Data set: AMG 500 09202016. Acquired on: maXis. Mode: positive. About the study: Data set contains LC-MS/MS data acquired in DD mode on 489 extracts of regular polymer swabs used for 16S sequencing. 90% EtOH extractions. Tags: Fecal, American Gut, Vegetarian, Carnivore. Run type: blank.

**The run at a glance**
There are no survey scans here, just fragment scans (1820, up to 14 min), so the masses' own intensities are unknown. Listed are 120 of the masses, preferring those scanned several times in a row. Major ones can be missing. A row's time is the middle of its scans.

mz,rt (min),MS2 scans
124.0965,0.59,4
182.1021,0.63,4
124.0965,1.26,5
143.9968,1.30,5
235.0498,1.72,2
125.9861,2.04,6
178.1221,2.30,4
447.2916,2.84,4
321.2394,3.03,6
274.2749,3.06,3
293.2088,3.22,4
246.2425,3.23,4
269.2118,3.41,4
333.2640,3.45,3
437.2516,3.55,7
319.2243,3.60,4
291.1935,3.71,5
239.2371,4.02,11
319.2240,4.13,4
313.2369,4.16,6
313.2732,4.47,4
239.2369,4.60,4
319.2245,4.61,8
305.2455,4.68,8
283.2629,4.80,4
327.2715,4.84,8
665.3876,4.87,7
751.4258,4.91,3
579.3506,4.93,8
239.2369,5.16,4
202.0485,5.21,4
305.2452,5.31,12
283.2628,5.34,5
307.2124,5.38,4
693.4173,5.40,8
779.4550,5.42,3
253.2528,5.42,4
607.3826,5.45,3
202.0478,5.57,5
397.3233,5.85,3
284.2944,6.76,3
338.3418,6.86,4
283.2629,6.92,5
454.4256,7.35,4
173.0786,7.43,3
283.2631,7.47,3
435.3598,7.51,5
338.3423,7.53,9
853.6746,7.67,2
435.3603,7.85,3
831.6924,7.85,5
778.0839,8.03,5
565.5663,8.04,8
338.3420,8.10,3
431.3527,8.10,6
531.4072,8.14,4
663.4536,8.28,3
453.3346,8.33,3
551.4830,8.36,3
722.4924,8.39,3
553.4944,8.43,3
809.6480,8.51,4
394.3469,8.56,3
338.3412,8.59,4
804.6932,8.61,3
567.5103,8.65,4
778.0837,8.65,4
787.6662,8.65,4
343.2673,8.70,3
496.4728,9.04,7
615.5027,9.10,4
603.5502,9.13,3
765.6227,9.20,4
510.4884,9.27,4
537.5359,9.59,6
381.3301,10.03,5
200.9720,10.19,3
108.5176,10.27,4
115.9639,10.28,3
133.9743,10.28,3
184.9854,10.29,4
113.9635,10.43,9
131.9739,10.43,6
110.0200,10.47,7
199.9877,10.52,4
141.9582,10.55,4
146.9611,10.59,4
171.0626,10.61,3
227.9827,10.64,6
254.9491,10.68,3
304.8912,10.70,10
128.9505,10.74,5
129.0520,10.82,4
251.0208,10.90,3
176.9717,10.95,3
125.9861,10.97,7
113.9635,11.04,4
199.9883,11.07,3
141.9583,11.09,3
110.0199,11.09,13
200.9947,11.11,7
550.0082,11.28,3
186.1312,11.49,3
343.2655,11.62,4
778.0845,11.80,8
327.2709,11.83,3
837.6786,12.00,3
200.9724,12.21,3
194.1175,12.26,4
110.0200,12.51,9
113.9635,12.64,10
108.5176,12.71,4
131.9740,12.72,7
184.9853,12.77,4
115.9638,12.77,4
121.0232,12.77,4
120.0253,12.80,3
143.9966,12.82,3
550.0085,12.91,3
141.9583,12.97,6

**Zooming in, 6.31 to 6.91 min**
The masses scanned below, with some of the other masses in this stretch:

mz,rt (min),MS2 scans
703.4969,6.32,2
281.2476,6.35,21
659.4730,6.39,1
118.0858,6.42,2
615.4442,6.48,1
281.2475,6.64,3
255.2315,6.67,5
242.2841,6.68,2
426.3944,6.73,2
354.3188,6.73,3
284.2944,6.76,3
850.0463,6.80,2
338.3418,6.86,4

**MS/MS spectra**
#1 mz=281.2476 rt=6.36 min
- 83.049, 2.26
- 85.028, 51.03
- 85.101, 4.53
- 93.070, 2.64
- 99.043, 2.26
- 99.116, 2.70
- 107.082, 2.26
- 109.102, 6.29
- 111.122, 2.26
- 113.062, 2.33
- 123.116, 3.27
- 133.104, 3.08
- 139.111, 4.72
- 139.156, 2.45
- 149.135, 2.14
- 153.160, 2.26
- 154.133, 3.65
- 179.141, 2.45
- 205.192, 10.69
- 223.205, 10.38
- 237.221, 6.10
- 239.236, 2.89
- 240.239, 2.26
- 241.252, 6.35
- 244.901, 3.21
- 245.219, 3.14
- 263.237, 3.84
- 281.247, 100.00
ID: C18H33O2+; most likely C18H32O2 as [M+H]+. No structure assigned.
Structure candidates for C18H32O2 [M+H]+, most likely first: CCCCCCCCCCCCC1CC(=O)C=C(C)O1 (in silico), p=0.19; 5,5-dihexylcyclohexane-1,3-dione, CCCCCCC1(CCCCCC)CC(=O)CC(=O)C1, p=0.05; not listed, p=0.76
Assigned peaks: m/z 281.247 C18H33O2+ precursor; m/z 263.237 C18H31O+; m/z 239.236 C16H31O+; m/z 237.221 C16H29O+; m/z 223.205 C15H27O+; m/z 139.111 C9H15O+; m/z 123.116 C9H15+; m/z 109.102 C8H13+; m/z 99.116 C7H15+; m/z 99.043 C5H7O2+; m/z 93.070 C7H9+; m/z 85.101 C6H13+; m/z 85.028 C4H5O2+; m/z 83.049 C5H7O+

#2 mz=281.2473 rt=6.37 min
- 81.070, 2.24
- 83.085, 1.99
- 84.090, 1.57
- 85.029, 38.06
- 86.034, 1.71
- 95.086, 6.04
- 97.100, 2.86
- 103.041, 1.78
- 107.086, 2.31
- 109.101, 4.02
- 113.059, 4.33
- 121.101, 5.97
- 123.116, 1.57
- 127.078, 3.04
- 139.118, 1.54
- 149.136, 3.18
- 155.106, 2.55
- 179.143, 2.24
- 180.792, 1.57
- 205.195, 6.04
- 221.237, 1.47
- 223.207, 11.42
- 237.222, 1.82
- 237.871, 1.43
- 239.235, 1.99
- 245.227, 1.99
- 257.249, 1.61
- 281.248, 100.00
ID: C18H33O2+; most likely C18H32O2 as [M+H]+. No structure assigned.
Structure candidates for C18H32O2 [M+H]+, most likely first: CCCCCCCCCCCCC1CC(=O)C=C(C)O1 (in silico), p=0.14; 5,5-dihexylcyclohexane-1,3-dione, CCCCCCC1(CCCCCC)CC(=O)CC(=O)C1, p=0.04; not listed, p=0.82
Assigned peaks: m/z 281.248 C18H33O2+ precursor; m/z 245.227 C18H29+; m/z 239.235 C16H31O+; m/z 237.222 C16H29O+; m/z 223.207 C15H27O+; m/z 205.195 C15H25+; m/z 179.143 C12H19O+; m/z 155.106 C9H15O2+; m/z 123.116 C9H15+; m/z 121.101 C9H13+; m/z 113.059 C6H9O2+; m/z 109.101 C8H13+; m/z 107.086 C8H11+; m/z 95.086 C7H11+; m/z 85.029 C4H5O2+; m/z 83.085 C6H11+; m/z 81.070 C6H9+

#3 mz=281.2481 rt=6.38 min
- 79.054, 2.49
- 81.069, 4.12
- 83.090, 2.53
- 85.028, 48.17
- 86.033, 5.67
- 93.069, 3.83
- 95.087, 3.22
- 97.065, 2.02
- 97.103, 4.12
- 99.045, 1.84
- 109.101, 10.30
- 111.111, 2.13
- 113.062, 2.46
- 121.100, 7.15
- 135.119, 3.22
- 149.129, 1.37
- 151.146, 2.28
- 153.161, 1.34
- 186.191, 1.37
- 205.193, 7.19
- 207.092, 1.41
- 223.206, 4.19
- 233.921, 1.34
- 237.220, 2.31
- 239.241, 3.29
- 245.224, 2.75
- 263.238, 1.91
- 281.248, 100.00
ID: C18H33O2+; most likely C18H32O2 as [M+H]+. No structure assigned.
Structure candidates for C18H32O2 [M+H]+, most likely first: CCCCCCCCCCCCC1CC(=O)C=C(C)O1 (in silico), p=0.14; 5,5-dihexylcyclohexane-1,3-dione, CCCCCCC1(CCCCCC)CC(=O)CC(=O)C1, p=0.04; not listed, p=0.82
Assigned peaks: m/z 281.248 C18H33O2+ precursor; m/z 237.220 C16H29O+; m/z 223.206 C15H27O+; m/z 121.100 C9H13+; m/z 109.101 C8H13+; m/z 97.065 C6H9O+; m/z 93.069 C7H9+; m/z 85.028 C4H5O2+; m/z 81.069 C6H9+; m/z 79.054 C6H7+

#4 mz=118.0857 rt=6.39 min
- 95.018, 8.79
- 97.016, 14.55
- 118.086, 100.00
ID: Best ion formula, uncertain: C5H12NO2+. A better scan would help confirm this.

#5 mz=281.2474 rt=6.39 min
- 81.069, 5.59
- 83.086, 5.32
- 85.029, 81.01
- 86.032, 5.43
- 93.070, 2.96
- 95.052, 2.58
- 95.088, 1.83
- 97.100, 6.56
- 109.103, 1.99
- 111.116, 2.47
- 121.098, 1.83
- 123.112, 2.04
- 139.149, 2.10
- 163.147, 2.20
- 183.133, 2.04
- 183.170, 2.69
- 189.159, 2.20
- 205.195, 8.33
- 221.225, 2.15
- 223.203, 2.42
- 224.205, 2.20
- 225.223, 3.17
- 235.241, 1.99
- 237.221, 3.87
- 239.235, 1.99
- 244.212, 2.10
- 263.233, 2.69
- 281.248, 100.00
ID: C18H33O2+; most likely C18H32O2 as [M+H]+. No structure assigned.
Structure candidates for C18H32O2 [M+H]+, most likely first: CCCCCCCCCCCCC1CC(=O)C=C(C)O1 (in silico), p=0.14; 5,5-dihexylcyclohexane-1,3-dione, CCCCCCC1(CCCCCC)CC(=O)CC(=O)C1, p=0.04; not listed, p=0.82
Assigned peaks: m/z 281.248 C18H33O2+ precursor; m/z 237.221 C16H29O+; m/z 205.195 C15H25+; m/z 97.100 C7H13+; m/z 85.029 C4H5O2+; m/z 83.086 C6H11+

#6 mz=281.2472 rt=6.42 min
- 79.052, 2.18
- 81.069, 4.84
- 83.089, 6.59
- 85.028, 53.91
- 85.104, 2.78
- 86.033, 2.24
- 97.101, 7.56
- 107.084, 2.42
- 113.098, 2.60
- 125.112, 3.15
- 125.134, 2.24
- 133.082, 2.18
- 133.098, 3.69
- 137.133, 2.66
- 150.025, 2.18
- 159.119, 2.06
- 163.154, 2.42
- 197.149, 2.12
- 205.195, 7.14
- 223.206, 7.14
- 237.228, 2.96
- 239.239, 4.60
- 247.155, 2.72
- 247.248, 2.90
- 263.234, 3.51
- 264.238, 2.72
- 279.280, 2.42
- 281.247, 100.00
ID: C18H33O2+; most likely C18H32O2 as [M+H]+. No structure assigned.
Assigned peaks: m/z 281.247 C18H33O2+ precursor; m/z 223.206 C15H27O+; m/z 205.195 C15H25+; m/z 137.133 C10H17+; m/z 97.101 C7H13+; m/z 85.028 C4H5O2+; m/z 81.069 C6H9+

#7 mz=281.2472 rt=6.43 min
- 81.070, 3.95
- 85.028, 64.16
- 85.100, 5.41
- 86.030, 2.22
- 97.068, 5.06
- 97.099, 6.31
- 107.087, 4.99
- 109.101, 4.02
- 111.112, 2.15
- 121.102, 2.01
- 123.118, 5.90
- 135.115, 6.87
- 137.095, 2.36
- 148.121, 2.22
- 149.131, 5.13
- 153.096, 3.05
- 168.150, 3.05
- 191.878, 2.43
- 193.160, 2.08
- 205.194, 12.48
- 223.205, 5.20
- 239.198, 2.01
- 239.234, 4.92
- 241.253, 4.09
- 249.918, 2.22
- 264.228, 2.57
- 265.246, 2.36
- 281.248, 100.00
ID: C18H33O2+; most likely C18H32O2 as [M+H]+. No structure assigned.
Structure candidates for C18H32O2 [M+H]+, most likely first: CCCCCCCCCCCCC1CC(=O)C=C(C)O1 (in silico), p=0.14; 5,5-dihexylcyclohexane-1,3-dione, CCCCCCC1(CCCCCC)CC(=O)CC(=O)C1, p=0.04; not listed, p=0.82
Assigned peaks: m/z 223.205 C15H27O+; m/z 205.194 C15H25+; m/z 109.101 C8H13+; m/z 85.100 C6H13+; m/z 85.028 C4H5O2+; m/z 81.070 C6H9+

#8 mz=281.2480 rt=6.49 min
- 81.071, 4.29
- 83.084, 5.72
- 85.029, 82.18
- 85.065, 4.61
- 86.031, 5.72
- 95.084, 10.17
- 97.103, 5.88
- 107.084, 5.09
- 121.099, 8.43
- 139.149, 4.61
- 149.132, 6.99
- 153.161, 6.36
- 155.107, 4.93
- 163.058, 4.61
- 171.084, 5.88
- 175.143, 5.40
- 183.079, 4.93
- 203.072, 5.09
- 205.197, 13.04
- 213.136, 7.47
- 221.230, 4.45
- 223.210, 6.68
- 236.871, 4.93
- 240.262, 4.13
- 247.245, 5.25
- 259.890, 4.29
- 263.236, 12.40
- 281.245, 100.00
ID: Losses from the precursor: H2O to 263.236. Formula candidates: C18H33O2+, score 0.90. Assuming C18H33O2+: fragment formulas: 263.236 C18H31O+, 155.107 C9H15O2+, 149.132 C11H17+, 95.084 C7H11+, 85.065 C5H9O+, 85.029 C4H5O2+. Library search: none.

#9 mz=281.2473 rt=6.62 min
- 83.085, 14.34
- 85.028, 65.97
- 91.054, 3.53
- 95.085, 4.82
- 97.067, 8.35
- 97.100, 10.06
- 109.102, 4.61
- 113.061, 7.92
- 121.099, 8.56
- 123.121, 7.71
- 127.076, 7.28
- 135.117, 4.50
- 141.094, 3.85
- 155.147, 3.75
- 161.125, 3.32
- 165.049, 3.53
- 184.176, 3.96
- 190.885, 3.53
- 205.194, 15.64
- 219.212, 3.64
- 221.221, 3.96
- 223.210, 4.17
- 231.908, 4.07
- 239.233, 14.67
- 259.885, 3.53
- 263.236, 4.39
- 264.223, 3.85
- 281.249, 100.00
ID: C18H33O2+; most likely C18H32O2 as [M+H]+. No structure assigned.
Structure candidates for C18H32O2 [M+H]+, most likely first: CCCCCCCCCCCCC1CC(=O)C=C(C)O1 (in silico), p=0.14; 5,5-dihexylcyclohexane-1,3-dione, CCCCCCC1(CCCCCC)CC(=O)CC(=O)C1, p=0.04; not listed, p=0.82
Assigned peaks: m/z 281.249 C18H33O2+ precursor; m/z 263.236 C18H31O+; m/z 205.194 C15H25+; m/z 135.117 C10H15+; m/z 127.076 C7H11O2+; m/z 109.102 C8H13+; m/z 97.100 C7H13+; m/z 95.085 C7H11+; m/z 91.054 C7H7+; m/z 85.028 C4H5O2+; m/z 83.085 C6H11+

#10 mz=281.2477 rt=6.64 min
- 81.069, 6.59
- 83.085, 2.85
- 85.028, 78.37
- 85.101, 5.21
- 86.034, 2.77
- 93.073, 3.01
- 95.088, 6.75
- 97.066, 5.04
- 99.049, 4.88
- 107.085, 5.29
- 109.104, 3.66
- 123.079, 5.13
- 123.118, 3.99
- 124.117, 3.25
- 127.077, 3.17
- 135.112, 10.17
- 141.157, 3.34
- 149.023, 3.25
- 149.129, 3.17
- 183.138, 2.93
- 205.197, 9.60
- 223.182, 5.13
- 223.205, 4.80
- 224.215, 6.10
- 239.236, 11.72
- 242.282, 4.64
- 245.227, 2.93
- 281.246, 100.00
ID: C18H33O2+; most likely C18H32O2 as [M+H]+. No structure assigned. A better scan would help confirm this.
Structure candidates for C18H32O2 [M+H]+, most likely first: CCCCCCCCCCCCC1CC(=O)C=C(C)O1 (in silico), p=0.11; 5,5-dihexylcyclohexane-1,3-dione, CCCCCCC1(CCCCCC)CC(=O)CC(=O)C1, p=0.08; [(1E,6E)-hexadeca-1,6-dienyl] acetate, CCCCCCCCCC=CCCCC=COC(C)=O, p=0.03; not listed, p=0.78
Assigned peaks: m/z 281.246 C18H33O2+ precursor; m/z 239.236 C16H31O+; m/z 223.205 C15H27O+; m/z 123.118 C9H15+; m/z 107.085 C8H11+; m/z 85.101 C6H13+; m/z 85.028 C4H5O2+; m/z 81.069 C6H9+

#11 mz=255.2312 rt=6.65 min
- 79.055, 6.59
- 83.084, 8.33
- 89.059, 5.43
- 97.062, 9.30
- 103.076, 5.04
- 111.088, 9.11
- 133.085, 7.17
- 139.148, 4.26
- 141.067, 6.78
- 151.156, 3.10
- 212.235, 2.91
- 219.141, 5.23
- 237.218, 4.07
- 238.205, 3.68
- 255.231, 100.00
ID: Best ion formula, uncertain: C16H31O2+. A better scan would help confirm this.

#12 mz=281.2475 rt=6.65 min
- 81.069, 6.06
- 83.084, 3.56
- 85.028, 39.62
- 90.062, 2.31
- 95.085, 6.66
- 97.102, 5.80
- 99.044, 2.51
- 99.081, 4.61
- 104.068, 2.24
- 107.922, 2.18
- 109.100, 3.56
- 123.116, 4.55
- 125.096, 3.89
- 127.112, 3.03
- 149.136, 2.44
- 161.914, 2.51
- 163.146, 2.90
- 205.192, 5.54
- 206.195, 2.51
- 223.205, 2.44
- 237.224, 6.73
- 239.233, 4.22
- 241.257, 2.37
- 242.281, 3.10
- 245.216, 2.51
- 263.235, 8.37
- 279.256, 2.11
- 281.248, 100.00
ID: C18H33O2+; most likely C18H32O2 as [M+H]+. No structure assigned.
Structure candidates for C18H32O2 [M+H]+, most likely first: CCCCCCCCCCCCC1CC(=O)C=C(C)O1 (in silico), p=0.12; 5,5-dihexylcyclohexane-1,3-dione, CCCCCCC1(CCCCCC)CC(=O)CC(=O)C1, p=0.09; [(1E,6E)-hexadeca-1,6-dienyl] acetate, CCCCCCCCCC=CCCCC=COC(C)=O, p=0.04; not listed, p=0.75
Assigned peaks: m/z 281.248 C18H33O2+ precursor; m/z 263.235 C18H31O+; m/z 223.205 C15H27O+; m/z 127.112 C8H15O+; m/z 125.096 C8H13O+; m/z 123.116 C9H15+; m/z 99.081 C6H11O+; m/z 99.044 C5H7O2+; m/z 95.085 C7H11+; m/z 85.028 C4H5O2+; m/z 81.069 C6H9+

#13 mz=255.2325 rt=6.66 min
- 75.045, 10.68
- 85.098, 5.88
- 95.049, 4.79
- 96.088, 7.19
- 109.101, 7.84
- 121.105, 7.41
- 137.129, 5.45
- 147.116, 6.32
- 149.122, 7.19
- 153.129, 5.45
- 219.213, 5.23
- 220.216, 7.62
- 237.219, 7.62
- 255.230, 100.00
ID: Best ion formula, uncertain: C16H31O2+.

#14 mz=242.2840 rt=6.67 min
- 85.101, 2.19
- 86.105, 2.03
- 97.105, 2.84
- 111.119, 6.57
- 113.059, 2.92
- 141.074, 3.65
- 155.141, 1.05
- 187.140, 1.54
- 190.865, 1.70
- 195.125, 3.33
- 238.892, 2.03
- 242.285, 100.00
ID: Ion formula C16H36N+; adduct and structure open.

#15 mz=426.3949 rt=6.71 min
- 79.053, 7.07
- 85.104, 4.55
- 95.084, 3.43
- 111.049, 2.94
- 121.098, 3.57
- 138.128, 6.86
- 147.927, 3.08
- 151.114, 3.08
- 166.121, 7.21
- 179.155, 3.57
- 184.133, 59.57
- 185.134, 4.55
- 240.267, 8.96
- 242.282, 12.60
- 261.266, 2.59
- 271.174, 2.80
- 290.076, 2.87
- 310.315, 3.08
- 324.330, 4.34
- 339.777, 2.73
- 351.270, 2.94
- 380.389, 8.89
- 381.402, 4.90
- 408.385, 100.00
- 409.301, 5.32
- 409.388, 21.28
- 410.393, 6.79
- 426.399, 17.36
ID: C26H52NO3+; most likely C26H51NO3 as [M+H]+. No structure assigned. Class: Fatty Acyls.
Structure candidates for C26H51NO3 [M+H]+, most likely first: CCCCCCCCCCCCCCCCNC(=O)CCCCCCCCC(=O)O (in silico), p=0.18; not listed, p=0.82
Assigned peaks: m/z 426.399 C26H52NO3+ precursor; m/z 408.385 C26H50NO2+; m/z 380.389 C25H50NO+; m/z 240.267 C16H34N+; m/z 184.133 C10H18NO2+; m/z 166.121 C10H16NO+; m/z 138.128 C9H16N+; m/z 79.053 C6H7+

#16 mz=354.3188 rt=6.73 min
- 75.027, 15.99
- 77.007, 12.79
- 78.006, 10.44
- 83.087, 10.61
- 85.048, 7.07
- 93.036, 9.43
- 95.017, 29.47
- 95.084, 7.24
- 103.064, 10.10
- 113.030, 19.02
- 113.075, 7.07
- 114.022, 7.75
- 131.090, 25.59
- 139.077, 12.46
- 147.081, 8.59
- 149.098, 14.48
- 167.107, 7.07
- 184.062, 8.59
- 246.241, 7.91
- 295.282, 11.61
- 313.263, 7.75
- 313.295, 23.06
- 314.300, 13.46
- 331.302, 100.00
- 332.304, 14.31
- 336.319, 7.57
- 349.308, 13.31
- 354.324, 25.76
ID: No formula scored well. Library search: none.

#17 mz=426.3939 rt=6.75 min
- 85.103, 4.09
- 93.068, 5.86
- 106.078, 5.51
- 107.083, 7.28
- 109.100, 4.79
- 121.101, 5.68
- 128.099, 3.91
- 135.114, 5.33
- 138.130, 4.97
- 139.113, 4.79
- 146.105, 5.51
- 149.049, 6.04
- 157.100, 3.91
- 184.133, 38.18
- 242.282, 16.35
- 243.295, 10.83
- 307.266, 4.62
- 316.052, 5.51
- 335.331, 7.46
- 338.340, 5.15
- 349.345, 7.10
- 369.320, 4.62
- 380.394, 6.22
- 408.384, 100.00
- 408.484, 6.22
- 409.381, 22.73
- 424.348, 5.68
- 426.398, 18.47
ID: Best ion formula, uncertain: C26H52NO3+. A better scan would help confirm this.
Assigned peaks: m/z 426.398 C26H52NO3+ precursor; m/z 408.384 C26H50NO2+; m/z 349.345 C24H45O+; m/z 338.340 C22H44NO+; m/z 335.331 C23H43O+; m/z 184.133 C10H18NO2+; m/z 121.101 C9H13+; m/z 109.100 C8H13+

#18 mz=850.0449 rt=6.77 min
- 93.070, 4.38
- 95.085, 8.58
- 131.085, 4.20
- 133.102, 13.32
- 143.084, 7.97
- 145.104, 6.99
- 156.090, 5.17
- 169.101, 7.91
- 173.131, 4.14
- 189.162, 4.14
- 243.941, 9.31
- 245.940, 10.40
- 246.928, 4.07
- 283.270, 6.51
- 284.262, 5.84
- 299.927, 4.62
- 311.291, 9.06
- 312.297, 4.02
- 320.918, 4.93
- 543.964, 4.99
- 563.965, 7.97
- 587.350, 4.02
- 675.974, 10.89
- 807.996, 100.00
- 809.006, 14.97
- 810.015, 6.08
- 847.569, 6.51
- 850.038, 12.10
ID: Losses from the precursor: C3H6 to 807.996. Fragments with one fitting formula: 169.101 C13H13+, 95.085 C7H11+. No formula scored well. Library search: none.

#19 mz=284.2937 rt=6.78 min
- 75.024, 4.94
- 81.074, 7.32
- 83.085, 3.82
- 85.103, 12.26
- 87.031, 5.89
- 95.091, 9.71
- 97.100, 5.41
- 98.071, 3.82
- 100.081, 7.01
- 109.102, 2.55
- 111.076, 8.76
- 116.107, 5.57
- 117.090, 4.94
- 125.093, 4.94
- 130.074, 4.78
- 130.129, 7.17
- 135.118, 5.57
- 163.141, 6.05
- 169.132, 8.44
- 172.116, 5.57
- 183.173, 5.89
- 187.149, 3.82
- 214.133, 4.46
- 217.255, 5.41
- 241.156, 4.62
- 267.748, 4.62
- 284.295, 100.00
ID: Best ion formula, uncertain: C18H38NO+.

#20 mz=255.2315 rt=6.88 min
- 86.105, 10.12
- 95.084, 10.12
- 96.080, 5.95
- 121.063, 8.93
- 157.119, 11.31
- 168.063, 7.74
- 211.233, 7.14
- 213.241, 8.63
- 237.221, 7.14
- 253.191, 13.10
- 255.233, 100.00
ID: Best ion formula, uncertain: C16H31O2+.

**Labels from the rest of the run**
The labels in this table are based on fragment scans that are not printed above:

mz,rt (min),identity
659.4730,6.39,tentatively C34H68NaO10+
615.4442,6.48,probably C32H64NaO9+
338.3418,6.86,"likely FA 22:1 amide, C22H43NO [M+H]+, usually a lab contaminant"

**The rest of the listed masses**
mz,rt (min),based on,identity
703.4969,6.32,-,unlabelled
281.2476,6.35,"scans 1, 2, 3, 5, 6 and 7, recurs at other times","probably C18H32O2 [M+H]+ (perhaps background, or a peak's tail)"
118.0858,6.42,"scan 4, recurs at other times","tentatively C5H12NO2+ (perhaps background, or a peak's tail)"
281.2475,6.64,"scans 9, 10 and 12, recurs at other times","probably C18H32O2 [M+H]+ (perhaps background, or a peak's tail)"
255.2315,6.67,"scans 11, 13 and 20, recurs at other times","tentatively C16H31O2+ (perhaps background, or a peak's tail)"
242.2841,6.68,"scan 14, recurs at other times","probably C16H36N+ (perhaps background, or a peak's tail)"
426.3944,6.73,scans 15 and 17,probably C26H51NO3 [M+H]+
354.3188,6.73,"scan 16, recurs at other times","unlabelled (perhaps background, or a peak's tail)"
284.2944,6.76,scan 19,tentatively C18H38NO+
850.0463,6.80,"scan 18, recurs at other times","unlabelled (perhaps background, or a peak's tail)"